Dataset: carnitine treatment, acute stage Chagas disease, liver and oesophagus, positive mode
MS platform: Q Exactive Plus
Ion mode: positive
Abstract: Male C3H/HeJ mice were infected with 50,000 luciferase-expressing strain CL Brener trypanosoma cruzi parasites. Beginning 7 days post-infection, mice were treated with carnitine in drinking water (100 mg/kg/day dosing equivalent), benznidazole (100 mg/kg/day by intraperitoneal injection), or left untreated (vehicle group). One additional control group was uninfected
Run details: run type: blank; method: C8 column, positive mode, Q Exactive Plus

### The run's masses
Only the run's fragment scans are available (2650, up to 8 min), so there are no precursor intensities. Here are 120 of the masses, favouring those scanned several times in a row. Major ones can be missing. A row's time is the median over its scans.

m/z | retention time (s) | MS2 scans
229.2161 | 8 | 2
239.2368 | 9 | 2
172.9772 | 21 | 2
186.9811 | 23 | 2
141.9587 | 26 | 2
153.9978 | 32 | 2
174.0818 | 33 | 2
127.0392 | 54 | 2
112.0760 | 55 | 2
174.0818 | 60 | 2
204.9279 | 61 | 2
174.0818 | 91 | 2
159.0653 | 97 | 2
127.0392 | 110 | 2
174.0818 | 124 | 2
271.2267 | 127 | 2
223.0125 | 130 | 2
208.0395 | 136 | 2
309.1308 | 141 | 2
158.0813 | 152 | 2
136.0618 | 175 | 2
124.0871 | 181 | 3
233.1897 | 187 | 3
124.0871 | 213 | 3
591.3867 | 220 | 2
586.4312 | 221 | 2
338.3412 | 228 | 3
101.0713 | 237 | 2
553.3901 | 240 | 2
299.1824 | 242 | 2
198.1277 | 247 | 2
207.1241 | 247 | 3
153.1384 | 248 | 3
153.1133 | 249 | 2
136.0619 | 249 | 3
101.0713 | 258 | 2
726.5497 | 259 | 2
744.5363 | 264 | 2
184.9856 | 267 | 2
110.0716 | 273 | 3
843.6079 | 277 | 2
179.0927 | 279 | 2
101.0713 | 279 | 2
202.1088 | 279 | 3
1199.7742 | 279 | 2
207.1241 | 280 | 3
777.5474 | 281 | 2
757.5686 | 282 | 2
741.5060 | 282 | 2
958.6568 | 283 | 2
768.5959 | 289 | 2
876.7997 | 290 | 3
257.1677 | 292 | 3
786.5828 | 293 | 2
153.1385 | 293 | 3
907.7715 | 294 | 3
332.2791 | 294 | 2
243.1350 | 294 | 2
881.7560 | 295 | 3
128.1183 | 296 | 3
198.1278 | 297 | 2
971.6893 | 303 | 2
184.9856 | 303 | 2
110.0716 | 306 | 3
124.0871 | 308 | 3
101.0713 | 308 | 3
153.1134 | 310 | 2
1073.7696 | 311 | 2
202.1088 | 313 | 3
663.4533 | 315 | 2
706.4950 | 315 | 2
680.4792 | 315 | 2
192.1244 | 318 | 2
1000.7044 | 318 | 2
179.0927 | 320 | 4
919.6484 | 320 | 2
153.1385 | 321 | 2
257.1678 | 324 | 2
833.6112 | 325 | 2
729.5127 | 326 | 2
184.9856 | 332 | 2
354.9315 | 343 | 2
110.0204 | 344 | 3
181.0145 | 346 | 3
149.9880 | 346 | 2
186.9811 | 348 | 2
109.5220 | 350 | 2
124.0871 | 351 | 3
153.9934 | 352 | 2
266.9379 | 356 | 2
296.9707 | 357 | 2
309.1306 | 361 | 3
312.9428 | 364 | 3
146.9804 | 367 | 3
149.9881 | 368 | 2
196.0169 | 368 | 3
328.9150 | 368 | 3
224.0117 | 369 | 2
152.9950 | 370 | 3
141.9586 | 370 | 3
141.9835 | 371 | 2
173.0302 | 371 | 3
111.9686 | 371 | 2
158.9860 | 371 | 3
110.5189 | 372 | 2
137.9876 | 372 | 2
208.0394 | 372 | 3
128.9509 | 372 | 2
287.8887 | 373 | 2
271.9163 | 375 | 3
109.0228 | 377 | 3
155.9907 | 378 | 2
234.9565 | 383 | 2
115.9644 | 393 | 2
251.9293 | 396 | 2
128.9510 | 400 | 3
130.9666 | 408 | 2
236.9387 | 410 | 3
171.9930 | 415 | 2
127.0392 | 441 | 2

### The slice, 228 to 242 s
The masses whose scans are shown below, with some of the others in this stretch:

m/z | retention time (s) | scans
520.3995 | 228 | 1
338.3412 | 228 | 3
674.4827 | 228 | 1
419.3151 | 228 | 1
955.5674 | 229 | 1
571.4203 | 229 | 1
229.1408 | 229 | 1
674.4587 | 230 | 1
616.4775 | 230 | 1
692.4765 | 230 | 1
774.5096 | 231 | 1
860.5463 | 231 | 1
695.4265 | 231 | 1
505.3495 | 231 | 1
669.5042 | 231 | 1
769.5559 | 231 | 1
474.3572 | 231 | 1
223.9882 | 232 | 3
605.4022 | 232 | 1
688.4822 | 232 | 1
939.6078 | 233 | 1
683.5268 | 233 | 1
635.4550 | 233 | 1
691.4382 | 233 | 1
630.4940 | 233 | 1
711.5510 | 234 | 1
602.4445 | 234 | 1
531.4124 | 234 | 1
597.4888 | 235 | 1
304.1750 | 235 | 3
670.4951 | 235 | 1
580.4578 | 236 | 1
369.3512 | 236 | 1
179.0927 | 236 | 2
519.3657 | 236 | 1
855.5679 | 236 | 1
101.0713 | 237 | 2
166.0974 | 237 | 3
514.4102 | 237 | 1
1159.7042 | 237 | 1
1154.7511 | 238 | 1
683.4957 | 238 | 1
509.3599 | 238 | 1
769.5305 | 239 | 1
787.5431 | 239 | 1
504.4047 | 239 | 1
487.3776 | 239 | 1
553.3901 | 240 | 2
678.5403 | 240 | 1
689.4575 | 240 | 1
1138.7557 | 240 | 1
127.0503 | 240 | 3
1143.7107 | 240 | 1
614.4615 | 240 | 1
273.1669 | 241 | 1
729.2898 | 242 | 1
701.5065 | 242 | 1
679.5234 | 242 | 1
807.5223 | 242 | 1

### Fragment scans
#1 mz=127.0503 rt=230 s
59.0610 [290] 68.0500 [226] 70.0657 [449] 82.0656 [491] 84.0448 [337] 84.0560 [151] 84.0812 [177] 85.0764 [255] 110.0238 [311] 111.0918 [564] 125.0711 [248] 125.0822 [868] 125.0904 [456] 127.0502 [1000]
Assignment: Ion C5H7N2O2+, likely [M+H]+ of C5H6N2O2; structure open. Much of the strong signal is not assigned to this ion.

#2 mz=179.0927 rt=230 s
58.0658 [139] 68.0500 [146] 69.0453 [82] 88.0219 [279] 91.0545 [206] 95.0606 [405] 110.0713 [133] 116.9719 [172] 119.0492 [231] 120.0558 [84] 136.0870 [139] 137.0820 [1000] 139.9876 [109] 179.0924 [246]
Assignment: The ion is C8H11N4O+. Estimated probability 0.99.
Fragment ions: 58.0658 C3H8N+; 68.0500 C4H6N+; 69.0453 C3H5N2+; 95.0606 C5H7N2+ loss of C3H4N2O; 110.0713 C5H8N3+ loss of C3H3NO; 120.0558 C6H6N3+ loss of C2H5NO; 136.0870 C7H10N3+ loss of HNCO; 137.0820 C6H9N4+ loss of C2H2O; 179.0924 precursor

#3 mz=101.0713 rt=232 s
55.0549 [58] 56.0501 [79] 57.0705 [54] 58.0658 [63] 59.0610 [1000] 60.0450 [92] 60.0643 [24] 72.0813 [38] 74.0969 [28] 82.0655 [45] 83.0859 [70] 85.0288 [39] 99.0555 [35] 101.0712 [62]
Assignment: Ion C4H9N2O+, likely [M+H]+ of C4H8N2O; structure open. Estimated probability 0.80.
Fragment ions: 56.0501 C3H6N+ loss of CH3NO; 58.0658 C3H8N+ loss of HNCO; 59.0610 C2H7N2+ loss of C2H2O; 60.0450 C2H6NO+ loss of C2H3N; 101.0712 precursor

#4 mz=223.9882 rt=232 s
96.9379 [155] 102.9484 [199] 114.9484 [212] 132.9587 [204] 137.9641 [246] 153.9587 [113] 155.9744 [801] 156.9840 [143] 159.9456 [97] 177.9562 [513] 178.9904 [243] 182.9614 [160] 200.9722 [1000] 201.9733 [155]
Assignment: Likely inorganic or metal-containing ion. Estimated probability 0.80.

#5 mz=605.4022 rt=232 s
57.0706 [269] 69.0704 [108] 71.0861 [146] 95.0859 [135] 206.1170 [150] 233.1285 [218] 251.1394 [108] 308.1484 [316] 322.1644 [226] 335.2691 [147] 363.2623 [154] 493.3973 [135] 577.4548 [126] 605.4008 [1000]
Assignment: Low-mass fragments fit 95.0859 C7H11+, 71.0861 C5H11+, 69.0704 C5H9+, 57.0706 C4H9+. No confident formula. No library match.

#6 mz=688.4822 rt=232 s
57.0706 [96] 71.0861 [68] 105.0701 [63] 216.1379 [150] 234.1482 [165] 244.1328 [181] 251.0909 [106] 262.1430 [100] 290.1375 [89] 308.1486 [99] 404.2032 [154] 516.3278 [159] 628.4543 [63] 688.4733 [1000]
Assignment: Low-mass fragments fit 105.0701 C8H9+, 71.0861 C5H11+, 57.0706 C4H9+. No confident formula. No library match.

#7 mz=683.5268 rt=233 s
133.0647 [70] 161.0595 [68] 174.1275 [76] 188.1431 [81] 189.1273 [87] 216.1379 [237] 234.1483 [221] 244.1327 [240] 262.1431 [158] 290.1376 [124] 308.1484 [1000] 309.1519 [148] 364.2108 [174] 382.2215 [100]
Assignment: Low-mass fragments fit 174.1275 C12H16N+. No confident formula. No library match.

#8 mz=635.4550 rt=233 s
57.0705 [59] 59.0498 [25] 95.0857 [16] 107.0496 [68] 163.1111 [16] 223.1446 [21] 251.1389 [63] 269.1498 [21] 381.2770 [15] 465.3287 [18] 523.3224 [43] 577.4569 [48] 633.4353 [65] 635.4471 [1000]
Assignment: Low-mass fragments fit 107.0496 C7H7O+, 95.0857 C7H11+, 59.0498 C3H7O+, 57.0705 C4H9+. No confident formula. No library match.

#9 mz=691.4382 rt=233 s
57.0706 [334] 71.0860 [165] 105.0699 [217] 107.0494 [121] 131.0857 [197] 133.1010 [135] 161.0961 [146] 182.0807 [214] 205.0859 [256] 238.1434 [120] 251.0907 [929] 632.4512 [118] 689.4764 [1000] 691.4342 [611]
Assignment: Low-mass fragments fit 133.1010 C10H13+, 131.0857 C10H11+, 107.0494 C7H7O+, 105.0699 C8H9+, 71.0860 C5H11+, 57.0706 C4H9+. No confident formula. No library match.

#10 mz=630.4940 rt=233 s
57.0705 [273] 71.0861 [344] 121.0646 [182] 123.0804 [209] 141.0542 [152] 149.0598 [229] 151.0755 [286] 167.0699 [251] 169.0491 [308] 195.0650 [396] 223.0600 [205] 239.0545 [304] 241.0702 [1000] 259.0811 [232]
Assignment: Low-mass fragments fit 71.0861 C5H11+, 57.0705 C4H9+. No confident formula. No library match.

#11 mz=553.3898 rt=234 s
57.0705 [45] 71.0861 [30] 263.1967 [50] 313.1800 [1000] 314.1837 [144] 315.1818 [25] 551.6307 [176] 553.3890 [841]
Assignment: Tentative composition C30H58NaO5S+. This scan alone may not settle the call. Estimated probability 0.69.
Candidates for C30H58O5S [M+Na]+, with the chance of each: Didodecyl 3,3'-sulphinylbispropionate, CCCCCCCCCCCCOC(=O)CC[S+]([O-])CCC(=O)OCCCCCCCCCCCC, p=24%; not listed, p=76%
Fragment ions: 57.0705 C4H9+; 313.1800 C15H30NaO3S+; 553.3890 precursor

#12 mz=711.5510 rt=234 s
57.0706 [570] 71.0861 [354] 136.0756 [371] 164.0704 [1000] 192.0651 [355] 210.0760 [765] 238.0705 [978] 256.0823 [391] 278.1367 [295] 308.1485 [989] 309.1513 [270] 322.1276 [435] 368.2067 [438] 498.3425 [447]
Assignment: Low-mass fragments fit 71.0861 C5H11+, 57.0706 C4H9+. No confident formula. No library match.

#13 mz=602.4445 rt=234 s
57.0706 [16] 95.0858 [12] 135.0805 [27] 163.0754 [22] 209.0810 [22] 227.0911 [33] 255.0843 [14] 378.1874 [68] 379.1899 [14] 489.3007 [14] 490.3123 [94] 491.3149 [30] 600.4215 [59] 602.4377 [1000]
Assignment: Low-mass fragments fit 135.0805 C9H11O+, 95.0858 C7H11+, 57.0706 C4H9+. No confident formula. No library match.

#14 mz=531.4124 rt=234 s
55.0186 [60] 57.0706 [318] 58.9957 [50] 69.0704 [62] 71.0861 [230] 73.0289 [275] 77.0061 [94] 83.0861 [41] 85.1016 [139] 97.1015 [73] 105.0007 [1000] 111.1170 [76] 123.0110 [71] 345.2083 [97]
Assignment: Low-mass fragments fit 111.1170 C8H15+, 97.1015 C7H13+, 85.1016 C6H13+, 73.0289 C3H5O2+, 71.0861 C5H11+, 69.0704 C5H9+, 57.0706 C4H9+, 55.0186 C3H3O+. No confident formula. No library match.

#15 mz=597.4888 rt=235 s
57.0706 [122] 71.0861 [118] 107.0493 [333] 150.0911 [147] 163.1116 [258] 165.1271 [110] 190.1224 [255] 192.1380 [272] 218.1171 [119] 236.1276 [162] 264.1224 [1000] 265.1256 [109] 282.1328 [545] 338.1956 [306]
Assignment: The ion is C39H65O4+. This scan alone may not settle the call. Much of the strong signal is not assigned to this ion.

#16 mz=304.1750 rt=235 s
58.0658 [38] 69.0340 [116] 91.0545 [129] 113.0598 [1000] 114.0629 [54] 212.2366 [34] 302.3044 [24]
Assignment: [M+NH4]+ of C14H22O6, probably C=C(C)C(=O)OCCOCCOCCOC(=O)C(=C)C. Estimated probability 0.75. Class: Carboxylic acids and derivatives.
Candidates for C14H22O6 [M+NH4]+, with the chance of each: C=C(C)C(=O)OCCOCCOCCOC(=O)C(=C)C, p=75%; not listed, p=25%
Fragment ions: 69.0340 C4H5O+ (*C(=O)C(=C)C); 91.0545 C7H7+; 113.0598 C6H9O2+ (*CCOC(=O)C(=C)C)

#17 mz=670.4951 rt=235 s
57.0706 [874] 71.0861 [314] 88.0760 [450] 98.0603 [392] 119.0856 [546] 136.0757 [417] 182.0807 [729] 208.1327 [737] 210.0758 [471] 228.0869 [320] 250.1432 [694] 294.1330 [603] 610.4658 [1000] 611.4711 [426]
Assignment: Low-mass fragments fit 119.0856 C9H11+, 98.0603 C5H8NO+, 88.0760 C4H10NO+, 71.0861 C5H11+, 57.0706 C4H9+. No confident formula. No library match.

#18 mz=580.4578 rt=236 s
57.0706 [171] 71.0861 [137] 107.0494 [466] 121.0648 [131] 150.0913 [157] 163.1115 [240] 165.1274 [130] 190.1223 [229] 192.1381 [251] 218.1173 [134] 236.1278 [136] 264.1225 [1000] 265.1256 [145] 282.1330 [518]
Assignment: Tentative composition C34H62NO6+. Estimated probability 0.76.
Fragment ions: 57.0706 C4H9+; 71.0861 C5H11+; 107.0494 C7H7O+; 121.0648 C8H9O+; 150.0913 C9H12NO+; 163.1115 C11H15O+; 165.1274 C11H17O+; 190.1223 C12H16NO+; 192.1381 C12H18NO+; 218.1173 C13H16NO2+; 236.1278 C13H18NO3+; 264.1225 C14H18NO4+; 282.1330 C14H20NO5+

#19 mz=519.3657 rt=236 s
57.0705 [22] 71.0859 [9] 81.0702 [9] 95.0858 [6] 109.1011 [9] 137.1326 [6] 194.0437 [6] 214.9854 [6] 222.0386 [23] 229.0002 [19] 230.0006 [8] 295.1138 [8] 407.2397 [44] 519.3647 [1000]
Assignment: Tentative composition C29H52NaO6+. Estimated probability 0.79.
Fragment ions: 57.0705 C4H9+; 71.0859 C5H11+; 81.0702 C6H9+; 95.0858 C7H11+; 109.1011 C8H13+; 137.1326 C10H17+; 295.1138 C13H20NaO6+; 407.2397 C21H36NaO6+; 519.3647 precursor

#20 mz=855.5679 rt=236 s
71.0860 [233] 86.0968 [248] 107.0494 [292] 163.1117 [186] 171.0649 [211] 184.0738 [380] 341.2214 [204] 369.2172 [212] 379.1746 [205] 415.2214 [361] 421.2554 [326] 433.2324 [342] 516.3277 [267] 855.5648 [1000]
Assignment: Tentative composition C48H82NNaO8P+. What was isolated is the M+1 isotope of that ion. Estimated probability 0.53.

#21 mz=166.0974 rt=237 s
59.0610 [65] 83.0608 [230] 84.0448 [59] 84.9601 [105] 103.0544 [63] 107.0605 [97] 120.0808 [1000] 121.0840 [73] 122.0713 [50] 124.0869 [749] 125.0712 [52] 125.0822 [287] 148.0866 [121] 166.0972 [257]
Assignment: The ion is C8H12N3O+.

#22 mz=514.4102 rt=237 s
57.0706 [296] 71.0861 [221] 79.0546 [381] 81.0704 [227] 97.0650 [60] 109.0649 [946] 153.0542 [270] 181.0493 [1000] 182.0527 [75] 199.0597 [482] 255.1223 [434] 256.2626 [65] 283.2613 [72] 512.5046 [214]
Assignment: Tentative composition C29H56NO6+. This ion alone may not settle the call. Estimated probability 0.77.
Fragment ions: 57.0706 C4H9+; 71.0861 C5H11+; 79.0546 C6H7+; 81.0704 C6H9+; 97.0650 C6H9O+; 109.0649 C7H9O+; 153.0542 C8H9O3+; 181.0493 C9H9O4+; 199.0597 C9H11O5+; 255.1223 C13H19O5+; 256.2626 C16H34NO+

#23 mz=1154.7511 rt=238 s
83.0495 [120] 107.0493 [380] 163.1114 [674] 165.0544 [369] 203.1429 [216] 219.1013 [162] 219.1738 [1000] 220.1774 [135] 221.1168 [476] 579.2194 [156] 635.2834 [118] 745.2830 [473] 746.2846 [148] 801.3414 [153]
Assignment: Low-mass fragments fit 107.0493 C7H7O+, 83.0495 C5H7O+. No confident formula. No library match.

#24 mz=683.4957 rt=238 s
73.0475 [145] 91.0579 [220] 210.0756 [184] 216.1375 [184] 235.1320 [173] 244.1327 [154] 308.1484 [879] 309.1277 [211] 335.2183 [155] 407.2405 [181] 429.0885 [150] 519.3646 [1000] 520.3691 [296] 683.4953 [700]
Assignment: No confident formula. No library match.

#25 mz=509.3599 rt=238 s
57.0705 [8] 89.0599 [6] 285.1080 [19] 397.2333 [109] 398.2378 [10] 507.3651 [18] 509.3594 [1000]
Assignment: Ion C31H50NaO4+, likely [M+Na]+ of C31H50O4; structure open. This ion alone may not settle the call. Estimated probability 0.81.
Fragment ions: 57.0705 C4H9+; 397.2333 C23H34NaO4+; 509.3594 precursor

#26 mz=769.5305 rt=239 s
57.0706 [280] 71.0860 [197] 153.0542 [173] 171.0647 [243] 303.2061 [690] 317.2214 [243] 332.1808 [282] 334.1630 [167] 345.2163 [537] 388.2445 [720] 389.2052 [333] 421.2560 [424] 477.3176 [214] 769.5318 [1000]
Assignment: Low-mass fragments fit 71.0860 C5H11+, 57.0706 C4H9+. No confident formula. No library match.

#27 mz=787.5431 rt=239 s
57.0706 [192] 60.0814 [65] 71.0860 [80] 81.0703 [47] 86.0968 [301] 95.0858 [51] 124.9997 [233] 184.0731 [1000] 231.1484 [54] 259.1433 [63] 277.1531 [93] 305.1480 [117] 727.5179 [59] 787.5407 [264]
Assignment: Low-mass fragments fit 95.0858 C7H11+, 86.0968 C5H12N+, 71.0860 C5H11+, 60.0814 C3H10N+, 57.0706 C4H9+. No confident formula. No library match.

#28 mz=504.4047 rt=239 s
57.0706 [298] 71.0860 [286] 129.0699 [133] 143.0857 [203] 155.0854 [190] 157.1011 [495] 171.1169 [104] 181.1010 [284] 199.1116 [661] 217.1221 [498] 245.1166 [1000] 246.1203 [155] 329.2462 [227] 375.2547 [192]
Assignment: Appears at about the same time as scan 25, and the two masses fit one molecule, C31H50O4, as [M+Na]+ there and [M+NH4]+ here. So this ion is probably C31H54NO4+.
Fragment ions: 57.0706 C4H9+; 71.0860 C5H11+; 129.0699 C10H9+; 143.0857 C11H11+; 155.0854 C12H11+; 157.1011 C12H13+; 171.1169 C13H15+; 181.1010 C14H13+; 199.1116 C14H15O+; 217.1221 C14H17O2+; 245.1166 C15H17O3+; 329.2462 C22H33O2+; 375.2547 C23H35O4+

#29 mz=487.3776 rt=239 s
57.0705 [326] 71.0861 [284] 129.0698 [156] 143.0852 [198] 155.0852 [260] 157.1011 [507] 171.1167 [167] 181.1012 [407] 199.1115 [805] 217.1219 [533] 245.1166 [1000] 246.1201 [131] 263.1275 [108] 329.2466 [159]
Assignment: Comes out with scan 25, and together they fit one molecule, C31H50O4, as [M+Na]+ there and [M+H]+ here. So this ion is probably C31H51O4+.
Fragment ions: 57.0705 C4H9+; 71.0861 C5H11+; 129.0698 C10H9+; 143.0852 C11H11+; 155.0852 C12H11+; 157.1011 C12H13+; 171.1167 C13H15+; 181.1012 C14H13+; 199.1115 C14H15O+; 217.1219 C14H17O2+; 245.1166 C15H17O3+; 263.1275 C15H19O4+; 329.2466 C22H33O2+

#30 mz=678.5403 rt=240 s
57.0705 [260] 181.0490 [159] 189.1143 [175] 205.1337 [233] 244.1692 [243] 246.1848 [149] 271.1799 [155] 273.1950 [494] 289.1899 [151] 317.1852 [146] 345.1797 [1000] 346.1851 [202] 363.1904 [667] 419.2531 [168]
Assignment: Low-mass fragments fit 57.0705 C4H9+. No confident formula. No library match.

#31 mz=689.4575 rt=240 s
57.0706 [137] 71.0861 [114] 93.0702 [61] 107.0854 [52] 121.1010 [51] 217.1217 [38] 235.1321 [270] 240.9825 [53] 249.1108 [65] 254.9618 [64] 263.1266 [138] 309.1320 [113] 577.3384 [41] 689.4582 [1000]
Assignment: Low-mass fragments fit 121.1010 C9H13+, 107.0854 C8H11+, 93.0702 C7H9+, 71.0861 C5H11+, 57.0706 C4H9+. No confident formula. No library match.

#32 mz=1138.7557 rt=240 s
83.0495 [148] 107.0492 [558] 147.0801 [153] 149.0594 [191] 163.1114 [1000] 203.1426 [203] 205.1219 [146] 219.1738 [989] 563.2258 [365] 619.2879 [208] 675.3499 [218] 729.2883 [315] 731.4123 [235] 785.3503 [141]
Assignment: Tentative composition C69H104NO12+. Estimated probability 0.55.
Candidates for C69H100O12 [M+NH4]+, with the chance of each: CC(C)(C)c1cc(CCC(=O)OC(OC(=O)CCc2cc(C(C)(C)C)c(O)c(C(C)(C)C)c2)(OC(=O)CCc2cc(C(C)(C)C)c(O)c(C(C)(C)C)c2)OC(=O)CCc2cc(C(C)(C)C)c(O)c(C(C)(C)C)c2)cc(C(C)(C)C)c1O, p=11%; CC(C)(C)c1cc(CCC(=O)OCC(COC(=O)CCc2cc(C(C)(C)C)c(O)c(C(C)(C)C)c2)(COC(=O)CCc2cc(C(C)(C)C)c(O)c(C(C)(C)C)c2)COC(=O)CCc2cc(C(C)(C)C)c(O)c(C(C)(C)C)c2)ccc1O, p=9%; not listed, p=80%
Fragment ions: 83.0495 C5H7O+; 107.0492 C7H7O+; 147.0801 C10H11O+; 149.0594 C9H9O2+; 163.1114 C11H15O+; 203.1426 C14H19O+; 205.1219 C13H17O2+; 219.1738 C15H23O+; 675.3499 C40H51O9+; 729.2883 C41H45O12+; 731.4123 C44H59O9+; 785.3503 C45H53O12+

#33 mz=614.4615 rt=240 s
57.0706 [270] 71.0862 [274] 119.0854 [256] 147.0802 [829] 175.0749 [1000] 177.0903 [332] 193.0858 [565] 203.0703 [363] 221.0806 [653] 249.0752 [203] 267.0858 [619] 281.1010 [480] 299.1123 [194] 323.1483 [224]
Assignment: Low-mass fragments fit 119.0854 C9H11+, 71.0862 C5H11+, 57.0706 C4H9+. No confident formula. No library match.

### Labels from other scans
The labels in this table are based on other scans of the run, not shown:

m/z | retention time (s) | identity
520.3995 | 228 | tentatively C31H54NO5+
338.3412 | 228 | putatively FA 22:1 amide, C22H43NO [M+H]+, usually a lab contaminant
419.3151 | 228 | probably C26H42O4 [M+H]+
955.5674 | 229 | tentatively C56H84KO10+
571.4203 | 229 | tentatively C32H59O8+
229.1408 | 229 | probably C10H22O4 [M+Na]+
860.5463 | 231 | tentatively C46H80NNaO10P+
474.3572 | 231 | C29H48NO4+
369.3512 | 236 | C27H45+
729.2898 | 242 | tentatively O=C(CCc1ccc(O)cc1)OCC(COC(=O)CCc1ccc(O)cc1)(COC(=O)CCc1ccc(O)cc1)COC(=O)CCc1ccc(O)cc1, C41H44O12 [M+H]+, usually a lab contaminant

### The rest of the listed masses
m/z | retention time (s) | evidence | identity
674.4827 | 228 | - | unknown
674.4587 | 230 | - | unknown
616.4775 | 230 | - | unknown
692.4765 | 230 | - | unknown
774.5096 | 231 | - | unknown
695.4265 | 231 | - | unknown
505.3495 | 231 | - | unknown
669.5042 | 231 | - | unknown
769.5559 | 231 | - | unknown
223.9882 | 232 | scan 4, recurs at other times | probably an inorganic or metal-containing ion (perhaps background, or a peak's tail)
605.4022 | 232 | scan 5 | unknown
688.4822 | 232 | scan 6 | unknown
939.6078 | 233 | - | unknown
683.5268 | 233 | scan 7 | unknown
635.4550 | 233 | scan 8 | unknown
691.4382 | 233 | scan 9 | unknown
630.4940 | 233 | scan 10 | unknown
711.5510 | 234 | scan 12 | unknown
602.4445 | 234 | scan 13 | unknown
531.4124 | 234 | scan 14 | unknown
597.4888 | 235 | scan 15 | probably C39H65O4+ (the spectrum may be mixed)
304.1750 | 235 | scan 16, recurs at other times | likely C=C(C)C(=O)OCCOCCOCCOC(=O)C(=C)C, C14H22O6 [M+NH4]+, usually a lab contaminant (perhaps background, or a peak's tail)
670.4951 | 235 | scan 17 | unknown
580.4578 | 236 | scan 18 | tentatively C34H62NO6+
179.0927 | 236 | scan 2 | C8H11N4O+
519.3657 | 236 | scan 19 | tentatively C29H52NaO6+
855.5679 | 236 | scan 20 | perhaps an isotope peak of C48H82NNaO8P+
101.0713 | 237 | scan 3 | probably C4H8N2O [M+H]+
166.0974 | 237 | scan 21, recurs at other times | probably C8H12N3O+ (perhaps background, or a peak's tail)
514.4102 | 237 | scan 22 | tentatively C29H56NO6+
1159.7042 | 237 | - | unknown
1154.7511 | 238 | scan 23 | unknown
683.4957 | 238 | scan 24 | unknown
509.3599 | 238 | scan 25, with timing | probably [M+Na]+ of the molecule that gives 504.4047 (C31H50O4)
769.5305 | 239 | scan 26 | unknown
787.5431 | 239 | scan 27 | unknown
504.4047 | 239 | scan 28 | probably C31H50O4 [M+NH4]+
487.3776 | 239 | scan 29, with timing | probably [M+H]+ of the molecule that gives 504.4047 (C31H50O4)
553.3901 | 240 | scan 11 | tentatively C30H58NaO5S+
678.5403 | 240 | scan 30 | unknown
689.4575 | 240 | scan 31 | unknown
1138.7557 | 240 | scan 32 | tentatively C69H104NO12+
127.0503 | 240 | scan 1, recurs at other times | probably C5H6N2O2 [M+H]+ (the spectrum may be mixed) (perhaps background, or a peak's tail)
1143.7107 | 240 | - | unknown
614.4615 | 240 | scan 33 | unknown
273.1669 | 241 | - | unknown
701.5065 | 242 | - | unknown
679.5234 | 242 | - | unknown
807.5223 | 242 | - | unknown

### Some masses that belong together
- At 239 s, 3 masses probably come from one molecule, C31H50O4: 504.4047 [M+NH4]+, 487.3776 [M+H]+ and 509.3599 [M+Na]+.